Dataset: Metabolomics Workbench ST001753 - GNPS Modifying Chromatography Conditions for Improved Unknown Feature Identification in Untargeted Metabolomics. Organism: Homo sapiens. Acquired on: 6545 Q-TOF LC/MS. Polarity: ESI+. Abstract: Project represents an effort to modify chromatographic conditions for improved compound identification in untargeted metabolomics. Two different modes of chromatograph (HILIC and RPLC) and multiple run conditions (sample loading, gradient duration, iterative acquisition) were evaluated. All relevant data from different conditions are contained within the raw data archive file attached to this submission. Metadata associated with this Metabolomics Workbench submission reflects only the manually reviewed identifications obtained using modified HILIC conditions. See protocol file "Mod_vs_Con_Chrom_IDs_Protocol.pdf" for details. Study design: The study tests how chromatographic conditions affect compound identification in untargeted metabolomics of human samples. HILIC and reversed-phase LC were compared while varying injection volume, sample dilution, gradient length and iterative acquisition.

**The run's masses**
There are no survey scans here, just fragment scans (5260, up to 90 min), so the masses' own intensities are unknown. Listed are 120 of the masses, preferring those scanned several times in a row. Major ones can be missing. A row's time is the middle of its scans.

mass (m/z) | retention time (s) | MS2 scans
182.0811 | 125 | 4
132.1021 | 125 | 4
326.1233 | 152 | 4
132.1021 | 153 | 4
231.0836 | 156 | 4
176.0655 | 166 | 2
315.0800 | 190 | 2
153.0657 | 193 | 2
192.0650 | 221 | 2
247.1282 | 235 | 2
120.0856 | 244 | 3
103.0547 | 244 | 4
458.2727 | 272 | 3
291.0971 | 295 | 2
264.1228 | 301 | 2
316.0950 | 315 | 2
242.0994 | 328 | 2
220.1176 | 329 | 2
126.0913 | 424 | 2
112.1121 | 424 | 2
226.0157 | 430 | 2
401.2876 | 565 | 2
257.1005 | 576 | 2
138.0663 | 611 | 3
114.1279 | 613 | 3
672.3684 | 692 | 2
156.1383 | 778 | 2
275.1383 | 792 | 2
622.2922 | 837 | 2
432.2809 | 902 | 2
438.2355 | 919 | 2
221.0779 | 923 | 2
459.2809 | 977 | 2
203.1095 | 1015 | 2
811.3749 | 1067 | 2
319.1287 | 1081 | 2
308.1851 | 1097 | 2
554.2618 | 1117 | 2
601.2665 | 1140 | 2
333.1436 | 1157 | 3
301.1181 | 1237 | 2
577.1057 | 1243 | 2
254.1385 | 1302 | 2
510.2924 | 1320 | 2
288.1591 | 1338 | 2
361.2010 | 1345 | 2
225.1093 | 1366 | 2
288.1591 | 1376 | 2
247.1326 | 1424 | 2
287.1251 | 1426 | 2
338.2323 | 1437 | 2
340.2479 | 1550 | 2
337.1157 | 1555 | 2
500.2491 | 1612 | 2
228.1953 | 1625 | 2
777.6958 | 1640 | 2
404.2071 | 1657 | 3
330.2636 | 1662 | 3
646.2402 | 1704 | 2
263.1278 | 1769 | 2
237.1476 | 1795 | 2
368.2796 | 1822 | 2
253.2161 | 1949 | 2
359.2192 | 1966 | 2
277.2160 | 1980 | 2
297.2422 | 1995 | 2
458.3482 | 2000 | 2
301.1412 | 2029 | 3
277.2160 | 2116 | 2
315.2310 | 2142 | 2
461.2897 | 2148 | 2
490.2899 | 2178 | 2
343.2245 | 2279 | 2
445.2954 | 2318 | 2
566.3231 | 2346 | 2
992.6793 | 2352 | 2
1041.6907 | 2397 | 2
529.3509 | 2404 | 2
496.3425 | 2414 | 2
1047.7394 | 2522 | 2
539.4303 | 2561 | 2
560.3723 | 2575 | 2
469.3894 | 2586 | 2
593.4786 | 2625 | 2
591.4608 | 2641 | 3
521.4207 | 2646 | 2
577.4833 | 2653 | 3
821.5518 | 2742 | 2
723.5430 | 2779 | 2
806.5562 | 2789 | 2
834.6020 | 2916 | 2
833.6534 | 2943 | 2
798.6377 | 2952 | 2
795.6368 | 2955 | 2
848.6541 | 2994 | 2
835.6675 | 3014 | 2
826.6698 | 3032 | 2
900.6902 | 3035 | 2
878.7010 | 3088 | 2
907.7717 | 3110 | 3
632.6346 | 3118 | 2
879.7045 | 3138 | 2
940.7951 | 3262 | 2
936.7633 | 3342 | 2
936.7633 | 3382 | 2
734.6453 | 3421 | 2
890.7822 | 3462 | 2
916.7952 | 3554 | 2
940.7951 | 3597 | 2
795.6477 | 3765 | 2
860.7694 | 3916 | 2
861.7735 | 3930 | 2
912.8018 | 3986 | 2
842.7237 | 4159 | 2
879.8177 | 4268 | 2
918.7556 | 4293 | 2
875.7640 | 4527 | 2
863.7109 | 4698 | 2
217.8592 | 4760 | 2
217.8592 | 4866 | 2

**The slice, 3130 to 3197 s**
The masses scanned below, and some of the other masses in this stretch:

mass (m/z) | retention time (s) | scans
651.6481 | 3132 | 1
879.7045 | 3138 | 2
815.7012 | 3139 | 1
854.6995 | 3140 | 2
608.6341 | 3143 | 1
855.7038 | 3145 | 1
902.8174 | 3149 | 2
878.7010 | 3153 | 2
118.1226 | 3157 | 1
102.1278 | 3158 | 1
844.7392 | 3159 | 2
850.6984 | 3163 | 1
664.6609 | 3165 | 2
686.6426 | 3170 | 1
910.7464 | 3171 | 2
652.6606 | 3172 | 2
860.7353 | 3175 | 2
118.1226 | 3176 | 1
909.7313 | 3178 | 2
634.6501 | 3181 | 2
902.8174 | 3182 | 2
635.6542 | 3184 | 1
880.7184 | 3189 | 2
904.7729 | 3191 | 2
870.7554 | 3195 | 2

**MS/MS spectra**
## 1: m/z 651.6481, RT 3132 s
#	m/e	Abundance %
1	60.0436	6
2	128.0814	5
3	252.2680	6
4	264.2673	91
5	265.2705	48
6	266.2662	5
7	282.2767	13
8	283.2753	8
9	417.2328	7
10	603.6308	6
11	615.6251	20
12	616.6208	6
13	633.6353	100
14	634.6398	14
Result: Losses from the precursor: H2O to 633.6353, 2 H2O to 615.6251. Low-mass fragments fit 60.0436 C2H6NO+.

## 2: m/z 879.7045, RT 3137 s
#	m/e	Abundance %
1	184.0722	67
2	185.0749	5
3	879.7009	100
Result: Likely the lipid PC O-44:5 (C52H96NO7P, [M+H]+). The selected precursor is its M+1 isotope peak. Estimated probability 0.74.

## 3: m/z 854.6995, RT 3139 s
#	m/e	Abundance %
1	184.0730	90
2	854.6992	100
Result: [M+H]+ of PC O-42:3, C50H96NO7P (rule-based lipid annotation).
Peak formulas, by exact mass: 184.0730 C5H15NO4P+; 854.6992 C50H97NO7P+ precursor

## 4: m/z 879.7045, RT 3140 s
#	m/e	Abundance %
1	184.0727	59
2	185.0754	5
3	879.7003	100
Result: Likely the lipid PC O-44:5 (C52H96NO7P, [M+H]+). The selected precursor is its M+1 isotope peak. Estimated probability 0.74.

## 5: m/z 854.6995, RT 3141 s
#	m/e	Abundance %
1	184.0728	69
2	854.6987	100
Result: Ion C50H97NO7P+, likely [M+H]+ of C50H96NO7P; structure open. Estimated probability 0.84. Class: Glycerophospholipids.
Peak formulas, by exact mass: 184.0728 C5H15NO4P+; 854.6987 C50H97NO7P+ precursor

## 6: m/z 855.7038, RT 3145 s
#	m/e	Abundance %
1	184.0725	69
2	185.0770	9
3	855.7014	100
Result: Likely the lipid PC O-42:3 (C50H96NO7P, [M+H]+). The selected precursor is its M+1 isotope peak. Estimated probability 0.77.

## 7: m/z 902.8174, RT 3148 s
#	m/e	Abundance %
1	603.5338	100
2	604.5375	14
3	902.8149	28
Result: triacylglycerol; TG 54:3; C57H104O6; [M+NH4]+.
Peak formulas, by exact mass: 603.5338 C39H71O4+; 902.8149 C57H108NO6+ precursor

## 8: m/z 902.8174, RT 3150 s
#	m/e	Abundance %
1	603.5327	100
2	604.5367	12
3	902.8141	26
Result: triacylglycerol; TG 54:3; C57H104O6; [M+NH4]+.
Peak formulas, by exact mass: 603.5327 C39H71O4+; 902.8141 C57H108NO6+ precursor

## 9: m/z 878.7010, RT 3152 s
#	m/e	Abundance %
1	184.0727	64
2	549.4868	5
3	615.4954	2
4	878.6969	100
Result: [M+H]+ of PC O-44:5, C52H96NO7P (rule-based lipid annotation).
Peak formulas, by exact mass: 184.0727 C5H15NO4P+; 549.4868 C35H65O4+; 878.6969 C52H97NO7P+ precursor

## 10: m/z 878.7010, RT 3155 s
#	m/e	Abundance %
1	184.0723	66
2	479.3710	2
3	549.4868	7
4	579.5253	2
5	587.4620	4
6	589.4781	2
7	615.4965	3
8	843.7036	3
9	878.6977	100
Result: Lipid: PC O-44:5 (C52H96NO7P, [M+H]+).
Peak formulas, by exact mass: 184.0723 C5H15NO4P+; 549.4868 C35H65O4+; 878.6977 C52H97NO7P+ precursor

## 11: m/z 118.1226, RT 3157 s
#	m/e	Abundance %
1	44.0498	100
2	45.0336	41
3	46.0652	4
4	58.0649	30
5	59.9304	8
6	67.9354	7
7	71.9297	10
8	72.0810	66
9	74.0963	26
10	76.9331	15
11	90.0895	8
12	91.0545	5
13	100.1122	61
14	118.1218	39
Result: Putatively N,N-Diethylethanolamine (C6H15NO, [M+H]+): CCN(CC)CCO. (Organonitrogen compounds).
Peak formulas, by exact mass: 44.0498 C2H6N+ loss of C4H10O; 45.0336 C2H5O+ loss of C4H11N; 46.0652 C2H8N+ loss of C4H8O; 58.0649 C3H8N+ loss of C3H8O; 72.0810 C4H10N+ loss of C2H6O; 74.0963 C4H12N+ loss of C2H4O; 100.1122 C6H14N+ loss of H2O; 118.1218 C6H16NO+ precursor

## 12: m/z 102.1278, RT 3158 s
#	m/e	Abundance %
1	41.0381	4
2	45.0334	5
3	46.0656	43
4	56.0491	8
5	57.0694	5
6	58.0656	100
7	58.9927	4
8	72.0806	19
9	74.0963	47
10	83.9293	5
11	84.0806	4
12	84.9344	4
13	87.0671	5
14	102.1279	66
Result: Ion C6H16N+, likely [M+H]+ of C6H15N; structure open. Estimated probability 0.96. Class: Organonitrogen compounds.
Ranked candidates for C6H15N [M+H]+: Triethylamine, CCN(CC)CC, p=47%; something else, p=53%
Peak formulas, by exact mass: 41.0381 C3H5+; 46.0656 C2H8N+ loss of C4H8; 57.0694 C4H9+ loss of C2H7N; 58.0656 C3H8N+ loss of C3H8; 72.0806 C4H10N+ loss of C2H6; 74.0963 C4H12N+ loss of C2H4; 102.1279 C6H16N+ precursor

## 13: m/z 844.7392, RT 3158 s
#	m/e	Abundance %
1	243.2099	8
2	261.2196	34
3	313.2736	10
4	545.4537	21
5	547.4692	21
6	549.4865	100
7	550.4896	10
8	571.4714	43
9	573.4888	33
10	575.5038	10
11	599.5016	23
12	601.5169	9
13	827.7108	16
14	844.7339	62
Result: Level 3: TG 50:4 | C53H94O6 | [M+NH4]+.
Peak formulas, by exact mass: 243.2099 C18H27+; 261.2196 C18H29O+; 313.2736 C19H37O3+; 545.4537 C35H61O4+; 547.4692 C35H63O4+; 549.4865 C35H65O4+; 571.4714 C37H63O4+; 573.4888 C37H65O4+; 575.5038 C37H67O4+; 599.5016 C39H67O4+; 601.5169 C39H69O4+; 827.7108 C53H95O6+ loss of NH3; 844.7339 C53H98NO6+ precursor

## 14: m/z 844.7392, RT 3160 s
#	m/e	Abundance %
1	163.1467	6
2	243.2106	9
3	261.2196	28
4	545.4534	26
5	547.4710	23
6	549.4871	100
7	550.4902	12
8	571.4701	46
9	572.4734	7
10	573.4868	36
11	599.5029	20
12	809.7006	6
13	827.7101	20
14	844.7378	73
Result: Lipid: TG 50:4 (C53H94O6, [M+NH4]+).
Peak formulas, by exact mass: 243.2106 C18H27+; 261.2196 C18H29O+; 545.4534 C35H61O4+; 547.4710 C35H63O4+; 549.4871 C35H65O4+; 571.4701 C37H63O4+; 573.4868 C37H65O4+; 599.5029 C39H67O4+; 809.7006 C53H93O5+ loss of H2O + NH3; 827.7101 C53H95O6+ loss of NH3; 844.7378 C53H98NO6+ precursor

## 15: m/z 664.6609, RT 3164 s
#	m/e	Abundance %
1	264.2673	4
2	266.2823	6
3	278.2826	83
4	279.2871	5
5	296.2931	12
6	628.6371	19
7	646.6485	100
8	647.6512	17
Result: Ion C43H86NO3+, likely [M+H]+ of C43H85NO3; structure open. Estimated probability 0.97.
Peak formulas, by exact mass: 266.2823 C18H36N+; 278.2826 C19H36N+; 296.2931 C19H38NO+; 628.6371 C43H82NO+ loss of 2 H2O; 646.6485 C43H84NO2+ loss of H2O

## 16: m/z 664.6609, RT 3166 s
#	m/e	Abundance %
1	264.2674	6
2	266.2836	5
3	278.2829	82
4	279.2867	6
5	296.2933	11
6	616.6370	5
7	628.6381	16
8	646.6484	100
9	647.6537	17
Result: Ion C43H86NO3+, likely [M+H]+ of C43H85NO3; structure open. Estimated probability 0.97. Class: Sphingolipids.
Peak formulas, by exact mass: 264.2674 C18H34N+; 266.2836 C18H36N+; 278.2829 C19H36N+; 296.2933 C19H38NO+; 616.6370 C42H82NO+ loss of CH4O2; 628.6381 C43H82NO+ loss of 2 H2O; 646.6484 C43H84NO2+ loss of H2O

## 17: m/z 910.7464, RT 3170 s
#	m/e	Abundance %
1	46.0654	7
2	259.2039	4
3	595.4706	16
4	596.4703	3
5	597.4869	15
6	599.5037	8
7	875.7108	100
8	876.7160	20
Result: Tentative composition C57H100NO7+. Estimated probability 0.78. Class: Glycerolipids.
Peak formulas, by exact mass: 259.2039 C18H27O+; 595.4706 C39H63O4+; 597.4869 C39H65O4+; 599.5037 C39H67O4+; 875.7108 C57H95O6+ loss of H2O + NH3

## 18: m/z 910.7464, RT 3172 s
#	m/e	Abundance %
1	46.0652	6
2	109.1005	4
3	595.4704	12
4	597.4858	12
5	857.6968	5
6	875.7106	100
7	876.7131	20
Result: Tentative composition C57H100NO7+. Estimated probability 0.78.
Peak formulas, by exact mass: 595.4704 C39H63O4+; 597.4858 C39H65O4+; 857.6968 C57H93O5+ loss of 2 H2O + NH3; 875.7106 C57H95O6+ loss of H2O + NH3

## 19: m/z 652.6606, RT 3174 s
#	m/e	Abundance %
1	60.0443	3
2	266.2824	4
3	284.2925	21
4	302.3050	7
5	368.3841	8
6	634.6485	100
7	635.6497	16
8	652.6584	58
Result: C42H85NO3, seen as [M+H]+: Cer 42:0;O2.
Peak formulas, by exact mass: 266.2824 C18H36N+; 302.3050 C18H40NO2+; 634.6485 C42H84NO2+ loss of H2O; 652.6584 C42H86NO3+ precursor

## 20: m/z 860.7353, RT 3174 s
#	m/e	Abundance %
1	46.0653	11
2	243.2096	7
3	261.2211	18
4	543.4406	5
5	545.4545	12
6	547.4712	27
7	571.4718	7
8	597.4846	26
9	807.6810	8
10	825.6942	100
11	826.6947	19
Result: Tentative composition C53H98NO7+.
Peak formulas, by exact mass: 243.2096 C18H27+; 261.2211 C18H29O+; 543.4406 C35H59O4+; 545.4545 C35H61O4+; 547.4712 C35H63O4+; 571.4718 C37H63O4+; 807.6810 C53H91O5+ loss of 2 H2O + NH3; 825.6942 C53H93O6+ loss of H2O + NH3

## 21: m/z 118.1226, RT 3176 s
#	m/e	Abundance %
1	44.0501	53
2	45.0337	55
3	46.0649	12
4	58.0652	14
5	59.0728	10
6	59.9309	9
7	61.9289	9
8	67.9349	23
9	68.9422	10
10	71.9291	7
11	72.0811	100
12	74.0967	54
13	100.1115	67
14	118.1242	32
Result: [M+H]+ of C6H15NO. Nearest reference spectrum N,N-Diethylethanolamine, C(O)CN(CC)CC; the fit is partial, so an isomer is as likely. Belongs to Organonitrogen compounds.
Peak formulas, by exact mass: 44.0501 C2H6N+ loss of C4H10O; 45.0337 C2H5O+ loss of C4H11N; 46.0649 C2H8N+ loss of C4H8O; 58.0652 C3H8N+ loss of C3H8O; 72.0811 C4H10N+ loss of C2H6O; 74.0967 C4H12N+ loss of C2H4O; 100.1115 C6H14N+ loss of H2O

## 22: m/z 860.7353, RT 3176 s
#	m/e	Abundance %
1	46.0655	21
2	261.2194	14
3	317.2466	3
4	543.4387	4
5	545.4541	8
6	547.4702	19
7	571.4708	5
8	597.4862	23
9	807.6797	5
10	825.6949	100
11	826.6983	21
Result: Tentative composition C53H98NO7+. Estimated probability 0.69.
Peak formulas, by exact mass: 261.2194 C18H29O+; 545.4541 C35H61O4+; 547.4702 C35H63O4+; 571.4708 C37H63O4+; 825.6949 C53H93O6+ loss of H2O + NH3

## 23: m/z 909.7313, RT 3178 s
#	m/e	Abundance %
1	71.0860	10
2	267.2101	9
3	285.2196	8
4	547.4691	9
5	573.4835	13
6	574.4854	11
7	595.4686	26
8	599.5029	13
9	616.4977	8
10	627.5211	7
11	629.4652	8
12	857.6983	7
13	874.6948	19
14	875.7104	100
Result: Losses from the precursor: H2O + NH3 to 874.6948. Low-mass fragments fit 71.0860 C5H11+.

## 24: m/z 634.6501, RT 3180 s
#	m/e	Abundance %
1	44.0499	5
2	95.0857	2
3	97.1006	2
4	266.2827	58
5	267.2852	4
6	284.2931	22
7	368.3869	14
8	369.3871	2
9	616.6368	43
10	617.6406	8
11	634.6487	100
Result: Composition C42H84NO2+; not identified further. Estimated probability 1.00.
Peak formulas, by exact mass: 44.0499 C2H6N+; 95.0857 C7H11+; 266.2827 C18H36N+; 284.2931 C18H38NO+; 368.3869 C24H50NO+; 616.6368 C42H82NO+ loss of H2O; 634.6487 C42H84NO2+ precursor

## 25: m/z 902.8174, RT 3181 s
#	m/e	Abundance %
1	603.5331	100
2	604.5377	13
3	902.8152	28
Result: Level 3: TG 54:3 | C57H104O6 | [M+NH4]+.
Peak formulas, by exact mass: 603.5331 C39H71O4+; 902.8152 C57H108NO6+ precursor

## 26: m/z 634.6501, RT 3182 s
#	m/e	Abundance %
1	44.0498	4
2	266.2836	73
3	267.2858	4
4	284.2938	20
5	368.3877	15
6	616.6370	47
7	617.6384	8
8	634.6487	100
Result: Composition C42H84NO2+; not identified further. Estimated probability 1.00.
Peak formulas, by exact mass: 44.0498 C2H6N+; 266.2836 C18H36N+; 284.2938 C18H38NO+; 368.3877 C24H50NO+; 616.6370 C42H82NO+ loss of H2O; 634.6487 C42H84NO2+ precursor

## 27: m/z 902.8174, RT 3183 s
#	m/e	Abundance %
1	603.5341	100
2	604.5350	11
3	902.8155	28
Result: triacylglycerol; TG 54:3; C57H104O6; [M+NH4]+.
Peak formulas, by exact mass: 603.5341 C39H71O4+; 902.8155 C57H108NO6+ precursor

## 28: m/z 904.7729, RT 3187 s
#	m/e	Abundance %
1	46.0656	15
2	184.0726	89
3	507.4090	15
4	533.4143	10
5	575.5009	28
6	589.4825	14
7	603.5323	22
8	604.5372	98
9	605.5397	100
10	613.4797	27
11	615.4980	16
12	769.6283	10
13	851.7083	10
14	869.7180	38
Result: Low-mass fragments fit 46.0656 C2H8N+.

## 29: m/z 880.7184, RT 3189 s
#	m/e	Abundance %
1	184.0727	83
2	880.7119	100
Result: Level 3: PC O-44:4 | C52H98NO7P | [M+H]+.
Peak formulas, by exact mass: 184.0727 C5H15NO4P+; 880.7119 C52H99NO7P+ precursor

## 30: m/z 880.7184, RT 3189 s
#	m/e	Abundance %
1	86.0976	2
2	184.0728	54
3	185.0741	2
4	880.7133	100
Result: ether phosphatidylcholine; PC O-44:4; C52H98NO7P; [M+H]+.
Peak formulas, by exact mass: 184.0728 C5H15NO4P+; 880.7133 C52H99NO7P+ precursor

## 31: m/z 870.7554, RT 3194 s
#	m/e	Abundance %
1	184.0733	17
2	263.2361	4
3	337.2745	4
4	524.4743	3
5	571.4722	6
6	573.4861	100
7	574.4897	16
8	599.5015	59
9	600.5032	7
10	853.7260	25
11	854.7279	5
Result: triacylglycerol; TG 52:5; C55H96O6; [M+NH4]+.
Peak formulas, by exact mass: 263.2361 C18H31O+; 571.4722 C37H63O4+; 573.4861 C37H65O4+; 599.5015 C39H67O4+; 853.7260 C55H97O6+ loss of NH3

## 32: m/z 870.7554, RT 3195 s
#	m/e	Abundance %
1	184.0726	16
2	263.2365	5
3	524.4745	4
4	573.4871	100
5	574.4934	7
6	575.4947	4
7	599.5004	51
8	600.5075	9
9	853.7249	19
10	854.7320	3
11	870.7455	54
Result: [M+NH4]+ of TG 52:5, C55H96O6 (rule-based lipid annotation).
Peak formulas, by exact mass: 263.2365 C18H31O+; 573.4871 C37H65O4+; 599.5004 C39H67O4+; 853.7249 C55H97O6+ loss of NH3; 870.7455 C55H100NO6+ precursor

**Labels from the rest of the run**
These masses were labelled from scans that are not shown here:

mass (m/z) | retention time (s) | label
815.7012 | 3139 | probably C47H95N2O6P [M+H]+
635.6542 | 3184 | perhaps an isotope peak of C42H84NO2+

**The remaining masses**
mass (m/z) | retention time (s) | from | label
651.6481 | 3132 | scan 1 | unlabelled
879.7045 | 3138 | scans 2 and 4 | perhaps an isotope peak of C52H97NO7P+
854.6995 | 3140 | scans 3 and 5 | PC O-42:3, C50H96NO7P [M+H]+
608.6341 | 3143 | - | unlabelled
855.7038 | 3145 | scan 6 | perhaps an isotope peak of C50H97NO7P+
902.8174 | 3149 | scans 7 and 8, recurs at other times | TG 54:3, C57H104O6 [M+NH4]+ (perhaps background, or a peak's tail)
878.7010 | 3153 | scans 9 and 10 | PC O-44:5, C52H96NO7P [M+H]+
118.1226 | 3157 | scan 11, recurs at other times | putatively N,N-Diethylethanolamine, C6H15NO [M+H]+, usually a lab contaminant (perhaps background, or a peak's tail)
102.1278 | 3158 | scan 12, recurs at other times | probably C6H15N [M+H]+ (perhaps background, or a peak's tail)
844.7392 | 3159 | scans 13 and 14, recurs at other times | TG 50:4, C53H94O6 [M+NH4]+ (perhaps background, or a peak's tail)
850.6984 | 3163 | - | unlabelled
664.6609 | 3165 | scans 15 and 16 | probably C43H85NO3 [M+H]+
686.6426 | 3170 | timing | probably [M+Na]+ of the molecule that gives 664.6609 (C43H85NO3)
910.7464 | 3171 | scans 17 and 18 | tentatively C57H100NO7+
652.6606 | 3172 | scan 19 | putatively Cer 42:0;O2, C42H85NO3 [M+H]+
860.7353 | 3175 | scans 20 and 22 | tentatively C53H98NO7+
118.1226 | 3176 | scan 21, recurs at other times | tentatively N,N-Diethylethanolamine or an isomer, C6H15NO [M+H]+, usually a lab contaminant (perhaps background, or a peak's tail)
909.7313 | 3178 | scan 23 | unlabelled
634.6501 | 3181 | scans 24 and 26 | C42H84NO2+
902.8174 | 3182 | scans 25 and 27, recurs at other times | TG 54:3, C57H104O6 [M+NH4]+ (perhaps background, or a peak's tail)
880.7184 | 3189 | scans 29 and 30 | PC O-44:4, C52H98NO7P [M+H]+
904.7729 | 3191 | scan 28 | unlabelled
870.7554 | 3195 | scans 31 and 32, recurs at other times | TG 52:5, C55H96O6 [M+NH4]+ (perhaps background, or a peak's tail)

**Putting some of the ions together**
- At 3165 s, 2 masses probably come from one molecule, C43H85NO3: 664.6609 [M+H]+ and 686.6426 [M+Na]+.